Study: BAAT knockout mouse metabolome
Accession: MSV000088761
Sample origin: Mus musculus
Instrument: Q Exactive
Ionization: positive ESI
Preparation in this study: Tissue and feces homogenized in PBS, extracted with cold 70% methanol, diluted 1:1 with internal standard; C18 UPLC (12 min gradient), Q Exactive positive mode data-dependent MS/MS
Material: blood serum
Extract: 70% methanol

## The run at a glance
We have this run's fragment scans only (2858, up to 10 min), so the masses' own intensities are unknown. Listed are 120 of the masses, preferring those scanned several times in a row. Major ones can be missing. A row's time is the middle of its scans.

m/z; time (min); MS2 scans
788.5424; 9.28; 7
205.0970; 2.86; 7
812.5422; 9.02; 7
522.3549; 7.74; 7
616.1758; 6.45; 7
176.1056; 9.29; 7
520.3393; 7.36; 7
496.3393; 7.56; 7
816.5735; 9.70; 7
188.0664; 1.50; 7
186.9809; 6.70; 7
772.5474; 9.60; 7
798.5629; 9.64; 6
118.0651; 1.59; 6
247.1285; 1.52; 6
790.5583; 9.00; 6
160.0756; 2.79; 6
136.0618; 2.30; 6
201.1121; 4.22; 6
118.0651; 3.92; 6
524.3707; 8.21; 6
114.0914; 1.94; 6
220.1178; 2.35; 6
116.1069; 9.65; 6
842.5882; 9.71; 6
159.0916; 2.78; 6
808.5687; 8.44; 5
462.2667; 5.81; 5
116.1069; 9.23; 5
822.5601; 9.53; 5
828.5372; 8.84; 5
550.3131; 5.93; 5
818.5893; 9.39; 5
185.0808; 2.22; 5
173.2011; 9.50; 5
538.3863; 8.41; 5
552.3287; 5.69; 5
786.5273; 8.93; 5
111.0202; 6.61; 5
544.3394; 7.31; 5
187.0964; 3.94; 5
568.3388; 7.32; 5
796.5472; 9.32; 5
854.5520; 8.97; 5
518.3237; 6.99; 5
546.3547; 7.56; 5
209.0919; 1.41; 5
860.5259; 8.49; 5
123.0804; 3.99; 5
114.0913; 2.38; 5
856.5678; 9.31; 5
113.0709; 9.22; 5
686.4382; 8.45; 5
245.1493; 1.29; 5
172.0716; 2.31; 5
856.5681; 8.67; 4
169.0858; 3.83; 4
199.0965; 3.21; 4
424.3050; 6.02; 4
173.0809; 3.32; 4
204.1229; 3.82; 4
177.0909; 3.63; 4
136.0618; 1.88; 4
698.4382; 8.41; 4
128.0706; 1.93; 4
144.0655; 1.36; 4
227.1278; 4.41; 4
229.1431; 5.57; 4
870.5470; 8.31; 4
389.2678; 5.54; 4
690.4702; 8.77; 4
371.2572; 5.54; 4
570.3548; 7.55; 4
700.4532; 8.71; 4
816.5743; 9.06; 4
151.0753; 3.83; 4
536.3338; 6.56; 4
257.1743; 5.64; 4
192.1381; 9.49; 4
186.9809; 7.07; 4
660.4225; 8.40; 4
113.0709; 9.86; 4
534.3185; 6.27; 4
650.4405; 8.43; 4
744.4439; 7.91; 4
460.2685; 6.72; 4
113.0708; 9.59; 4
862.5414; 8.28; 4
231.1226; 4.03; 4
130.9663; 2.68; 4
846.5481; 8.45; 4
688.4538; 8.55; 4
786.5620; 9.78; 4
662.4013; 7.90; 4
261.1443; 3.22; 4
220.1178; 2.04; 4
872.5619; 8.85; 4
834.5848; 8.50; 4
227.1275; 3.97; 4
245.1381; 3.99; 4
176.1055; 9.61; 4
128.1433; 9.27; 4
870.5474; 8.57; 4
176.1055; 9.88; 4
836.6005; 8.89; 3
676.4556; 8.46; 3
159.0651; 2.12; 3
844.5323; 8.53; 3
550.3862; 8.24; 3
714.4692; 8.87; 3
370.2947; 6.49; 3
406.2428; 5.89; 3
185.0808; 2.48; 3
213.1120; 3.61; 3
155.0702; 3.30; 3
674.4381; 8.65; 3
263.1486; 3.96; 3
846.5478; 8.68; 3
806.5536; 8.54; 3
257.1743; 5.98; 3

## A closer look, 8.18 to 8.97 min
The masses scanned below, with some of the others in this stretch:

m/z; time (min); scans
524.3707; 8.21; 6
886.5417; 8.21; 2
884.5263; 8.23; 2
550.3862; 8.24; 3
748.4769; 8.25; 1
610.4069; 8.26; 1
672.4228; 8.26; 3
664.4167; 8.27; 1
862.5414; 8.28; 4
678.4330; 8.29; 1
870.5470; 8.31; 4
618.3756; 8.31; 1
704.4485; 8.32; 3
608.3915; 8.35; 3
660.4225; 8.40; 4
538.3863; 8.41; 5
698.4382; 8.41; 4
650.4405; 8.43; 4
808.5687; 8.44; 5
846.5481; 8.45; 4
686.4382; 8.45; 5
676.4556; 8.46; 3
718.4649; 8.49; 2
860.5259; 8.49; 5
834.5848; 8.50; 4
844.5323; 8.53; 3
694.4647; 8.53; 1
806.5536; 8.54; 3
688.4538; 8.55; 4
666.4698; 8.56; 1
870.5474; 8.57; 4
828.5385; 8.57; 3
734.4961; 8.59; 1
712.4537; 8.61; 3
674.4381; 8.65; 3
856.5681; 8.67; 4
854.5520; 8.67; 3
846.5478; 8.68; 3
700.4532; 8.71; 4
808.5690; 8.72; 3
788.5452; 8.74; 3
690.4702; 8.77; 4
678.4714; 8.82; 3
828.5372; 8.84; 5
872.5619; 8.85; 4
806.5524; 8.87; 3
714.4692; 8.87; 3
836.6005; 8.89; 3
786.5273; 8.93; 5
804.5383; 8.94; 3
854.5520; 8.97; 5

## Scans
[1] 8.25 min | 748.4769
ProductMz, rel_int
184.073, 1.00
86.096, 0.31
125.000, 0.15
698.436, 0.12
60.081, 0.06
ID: Tentatively the lipid PC 30:3;O3 (C38H70NO11P, [M+H]+). (p = 0.61).
Assigned peaks: m/z 698.436 C37H65NO9P+; m/z 184.073 C5H15NO4P+; m/z 125.000 C2H6O4P+; m/z 86.096 C5H12N+; m/z 60.081 C3H10N+

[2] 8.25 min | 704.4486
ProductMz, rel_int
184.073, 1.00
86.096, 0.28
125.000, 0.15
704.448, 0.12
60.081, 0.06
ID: Tentatively the lipid PC 28:3;O2 (C36H66NO10P, [M+H]+). (p = 0.66).
Assigned peaks: m/z 704.448 C36H67NO10P+ precursor; m/z 184.073 C5H15NO4P+; m/z 125.000 C2H6O4P+; m/z 86.096 C5H12N+; m/z 60.081 C3H10N+

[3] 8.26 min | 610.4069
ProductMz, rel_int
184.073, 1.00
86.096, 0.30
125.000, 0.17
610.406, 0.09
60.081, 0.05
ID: Likely the lipid LPC 22:1;O2 or its isomer PC O-22:1;O2 (C30H60NO9P, [M+H]+). (p = 0.83).
Assigned peaks: m/z 610.406 C30H61NO9P+ precursor; m/z 184.073 C5H15NO4P+; m/z 125.000 C2H6O4P+; m/z 86.096 C5H12N+; m/z 60.081 C3H10N+

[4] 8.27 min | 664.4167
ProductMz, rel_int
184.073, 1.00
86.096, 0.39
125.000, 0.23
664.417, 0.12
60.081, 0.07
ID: Tentative composition C33H63NO10P+.
Assigned peaks: m/z 664.417 C33H63NO10P+ precursor; m/z 184.073 C5H15NO4P+; m/z 125.000 C2H6O4P+; m/z 86.096 C5H12N+; m/z 60.081 C3H10N+

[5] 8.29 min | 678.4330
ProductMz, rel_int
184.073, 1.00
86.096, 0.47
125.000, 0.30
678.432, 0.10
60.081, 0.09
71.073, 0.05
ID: Formula candidates: C34H65NO10P+, score 0.76; C39H61NNaO7+, score 0.21. Under C34H65NO10P+: assigned ions: 184.073 C5H15NO4P+, 125.000 C2H6O4P+, 86.096 C5H12N+, 60.081 C3H10N+. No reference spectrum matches.

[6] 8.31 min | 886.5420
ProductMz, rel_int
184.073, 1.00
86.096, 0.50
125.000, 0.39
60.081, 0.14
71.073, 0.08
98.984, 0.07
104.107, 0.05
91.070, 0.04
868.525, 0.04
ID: Low-mass fragments fit 86.096 C5H12N+, 60.081 C3H10N+. No confident formula. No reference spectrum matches.

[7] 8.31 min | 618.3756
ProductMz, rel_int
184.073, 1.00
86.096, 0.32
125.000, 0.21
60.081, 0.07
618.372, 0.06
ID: Tentative composition C29H58NNaO9P+. This ion alone may not settle the call. (p = 0.77).
Assigned peaks: m/z 618.372 C29H58NNaO9P+ precursor; m/z 86.096 C5H12N+; m/z 60.081 C3H10N+

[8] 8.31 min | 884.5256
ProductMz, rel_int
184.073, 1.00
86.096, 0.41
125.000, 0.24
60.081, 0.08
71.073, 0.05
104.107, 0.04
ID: Low-mass fragments fit 86.096 C5H12N+, 60.081 C3H10N+. No confident formula. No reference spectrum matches.

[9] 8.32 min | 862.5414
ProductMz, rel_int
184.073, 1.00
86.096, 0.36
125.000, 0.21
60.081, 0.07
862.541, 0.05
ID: Low-mass fragments fit 86.096 C5H12N+, 60.081 C3H10N+. No confident formula. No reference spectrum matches.

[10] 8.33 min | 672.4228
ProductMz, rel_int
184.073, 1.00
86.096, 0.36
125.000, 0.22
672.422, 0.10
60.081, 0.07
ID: Ion formula C35H63NO9P+; adduct and structure open. (p = 0.96). Class: Glycerophospholipids.
Assigned peaks: m/z 672.422 C35H63NO9P+ precursor; m/z 184.073 C5H15NO4P+; m/z 125.000 C2H6O4P+; m/z 86.096 C5H12N+; m/z 60.081 C3H10N+

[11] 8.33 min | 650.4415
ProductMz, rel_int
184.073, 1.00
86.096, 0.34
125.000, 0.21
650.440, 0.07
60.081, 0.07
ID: Likely the lipid PC 25:1;O (C33H65NO9P, [M]+). (p = 0.70).
Assigned peaks: m/z 650.440 C33H65NO9P+ precursor; m/z 184.073 C5H15NO4P+; m/z 125.000 C2H6O4P+; m/z 86.096 C5H12N+; m/z 60.081 C3H10N+

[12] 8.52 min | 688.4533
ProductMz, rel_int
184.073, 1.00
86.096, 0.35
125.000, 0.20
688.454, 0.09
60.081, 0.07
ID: Ion formula C34H68NNaO9P+; adduct and structure open. (p = 0.93). Class: Glycerophospholipids. This ion alone may not settle the call.
Assigned peaks: m/z 688.454 C34H68NNaO9P+ precursor; m/z 86.096 C5H12N+; m/z 60.081 C3H10N+

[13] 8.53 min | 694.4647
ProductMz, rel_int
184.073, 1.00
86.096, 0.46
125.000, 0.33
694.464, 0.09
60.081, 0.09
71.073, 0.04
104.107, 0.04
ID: [M]+ of PC 27:1;O2, C35H69NO10P. (p = 0.94).
Assigned peaks: m/z 694.464 C35H69NO10P+ precursor; m/z 184.073 C5H15NO4P+; m/z 125.000 C2H6O4P+; m/z 104.107 C5H14NO+; m/z 86.096 C5H12N+; m/z 60.081 C3H10N+

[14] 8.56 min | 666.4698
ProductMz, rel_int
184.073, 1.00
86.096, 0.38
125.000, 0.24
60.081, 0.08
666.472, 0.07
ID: Tentatively the lipid PC 26:0;O (C34H68NO9P, [M+H]+). (p = 0.55).
Assigned peaks: m/z 666.472 C34H69NO9P+ precursor; m/z 184.073 C5H15NO4P+; m/z 125.000 C2H6O4P+; m/z 86.096 C5H12N+; m/z 60.081 C3H10N+

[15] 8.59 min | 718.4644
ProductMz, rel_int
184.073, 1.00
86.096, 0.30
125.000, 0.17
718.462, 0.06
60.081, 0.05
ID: Level 4: C37H68NO10P | [M+H]+.
Assigned peaks: m/z 718.462 C37H69NO10P+ precursor; m/z 184.073 C5H15NO4P+; m/z 125.000 C2H6O4P+; m/z 86.096 C5H12N+; m/z 60.081 C3H10N+

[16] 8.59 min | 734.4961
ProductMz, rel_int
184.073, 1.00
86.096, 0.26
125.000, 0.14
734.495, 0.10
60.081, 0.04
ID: Likely formula C38H72NO10P ([M+H]+, ion C38H73NO10P+). (p = 0.92). Class: Glycerophospholipids.
Assigned peaks: m/z 734.495 C38H73NO10P+ precursor; m/z 184.073 C5H15NO4P+; m/z 125.000 C2H6O4P+; m/z 86.096 C5H12N+; m/z 60.081 C3H10N+

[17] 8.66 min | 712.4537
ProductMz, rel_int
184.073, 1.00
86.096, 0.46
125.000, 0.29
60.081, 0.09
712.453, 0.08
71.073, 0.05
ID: Ion formula C38H67NO9P+; adduct and structure open. (p = 0.96).
Assigned peaks: m/z 712.453 C38H67NO9P+ precursor; m/z 184.073 C5H15NO4P+; m/z 125.000 C2H6O4P+; m/z 86.096 C5H12N+; m/z 60.081 C3H10N+

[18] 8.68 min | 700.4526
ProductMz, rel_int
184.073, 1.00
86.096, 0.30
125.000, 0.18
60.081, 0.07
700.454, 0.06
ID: Ion formula C35H68NNaO9P+; adduct and structure open. (p = 0.94). Class: Glycerophospholipids. This ion alone may not settle the call.
Assigned peaks: m/z 700.454 C35H68NNaO9P+ precursor; m/z 86.096 C5H12N+; m/z 60.081 C3H10N+

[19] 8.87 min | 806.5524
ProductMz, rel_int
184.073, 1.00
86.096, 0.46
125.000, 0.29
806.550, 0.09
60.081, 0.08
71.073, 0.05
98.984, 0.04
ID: Ion formula C42H81NO11P+; adduct and structure open. (p = 0.96). Class: Glycerophospholipids.
Assigned peaks: m/z 806.550 C42H81NO11P+ precursor; m/z 184.073 C5H15NO4P+; m/z 125.000 C2H6O4P+; m/z 98.984 H4O4P+; m/z 86.096 C5H12N+; m/z 60.081 C3H10N+

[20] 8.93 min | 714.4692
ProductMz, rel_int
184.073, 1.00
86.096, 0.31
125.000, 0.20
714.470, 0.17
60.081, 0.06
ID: Ion formula C38H69NO9P+; adduct and structure open. (p = 0.90). Class: Glycerophospholipids.
Assigned peaks: m/z 714.470 C38H69NO9P+ precursor; m/z 184.073 C5H15NO4P+; m/z 125.000 C2H6O4P+; m/z 86.096 C5H12N+; m/z 60.081 C3H10N+

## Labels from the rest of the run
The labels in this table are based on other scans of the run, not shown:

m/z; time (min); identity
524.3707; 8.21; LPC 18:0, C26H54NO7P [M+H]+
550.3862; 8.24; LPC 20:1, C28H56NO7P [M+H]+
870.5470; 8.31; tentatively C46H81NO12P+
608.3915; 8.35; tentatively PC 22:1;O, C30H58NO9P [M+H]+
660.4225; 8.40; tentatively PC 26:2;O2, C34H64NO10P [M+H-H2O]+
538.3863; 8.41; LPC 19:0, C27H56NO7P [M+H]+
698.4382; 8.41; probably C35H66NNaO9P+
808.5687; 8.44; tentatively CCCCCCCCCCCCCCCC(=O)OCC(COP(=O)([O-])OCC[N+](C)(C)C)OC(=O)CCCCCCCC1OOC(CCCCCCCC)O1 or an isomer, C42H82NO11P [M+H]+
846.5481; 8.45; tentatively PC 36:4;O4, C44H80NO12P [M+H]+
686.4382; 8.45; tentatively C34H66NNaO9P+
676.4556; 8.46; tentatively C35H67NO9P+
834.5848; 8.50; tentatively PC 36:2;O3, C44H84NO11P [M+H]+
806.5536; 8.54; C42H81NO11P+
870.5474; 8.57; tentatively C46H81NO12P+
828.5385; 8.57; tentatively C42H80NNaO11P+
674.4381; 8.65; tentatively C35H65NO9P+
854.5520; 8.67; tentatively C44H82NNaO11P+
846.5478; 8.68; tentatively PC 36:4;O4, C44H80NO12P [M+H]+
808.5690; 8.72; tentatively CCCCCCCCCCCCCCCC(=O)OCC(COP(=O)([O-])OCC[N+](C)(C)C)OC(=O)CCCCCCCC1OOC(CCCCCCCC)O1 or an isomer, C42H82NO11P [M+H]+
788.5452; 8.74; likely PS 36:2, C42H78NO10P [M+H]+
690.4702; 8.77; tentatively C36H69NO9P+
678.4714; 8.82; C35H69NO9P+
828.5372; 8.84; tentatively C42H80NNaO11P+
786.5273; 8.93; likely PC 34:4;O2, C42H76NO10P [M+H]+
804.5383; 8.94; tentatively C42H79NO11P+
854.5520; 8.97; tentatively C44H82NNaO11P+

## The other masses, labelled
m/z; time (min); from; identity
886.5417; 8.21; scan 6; unknown
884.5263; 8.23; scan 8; unknown
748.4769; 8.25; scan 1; tentatively PC 30:3;O3, C38H70NO11P [M+H]+
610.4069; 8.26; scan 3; likely LPC 22:1;O2 or its isomer PC O-22:1;O2, C30H60NO9P [M+H]+
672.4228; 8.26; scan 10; C35H63NO9P+
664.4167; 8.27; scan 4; tentatively C33H63NO10P+
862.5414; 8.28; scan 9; unknown
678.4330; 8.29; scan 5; unknown
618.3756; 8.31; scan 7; tentatively C29H58NNaO9P+
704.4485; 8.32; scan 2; tentatively PC 28:3;O2, C36H66NO10P [M+H]+
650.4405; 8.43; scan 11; likely PC 25:1;O, C33H65NO9P [M]+
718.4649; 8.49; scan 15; probably C37H68NO10P [M+H]+
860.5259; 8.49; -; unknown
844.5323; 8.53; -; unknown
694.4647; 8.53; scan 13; PC 27:1;O2, C35H69NO10P [M]+
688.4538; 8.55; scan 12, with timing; probably [M+Na]+ of the molecule that gives 666.4698 (tentatively PC 26:0;O)
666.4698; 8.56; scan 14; tentatively PC 26:0;O, C34H68NO9P [M+H]+
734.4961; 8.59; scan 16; probably C38H72NO10P [M+H]+
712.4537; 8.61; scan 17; C38H67NO9P+
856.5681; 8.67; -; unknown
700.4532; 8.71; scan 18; probably C35H68NNaO9P+
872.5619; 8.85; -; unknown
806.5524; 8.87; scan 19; C42H81NO11P+
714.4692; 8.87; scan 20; C38H69NO9P+
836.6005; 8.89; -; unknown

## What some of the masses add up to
- At 8.56 min, 2 masses probably come from one molecule, tentatively PC 26:0;O (C34H68NO9P): 666.4698 [M+H]+ and 688.4538 [M+Na]+.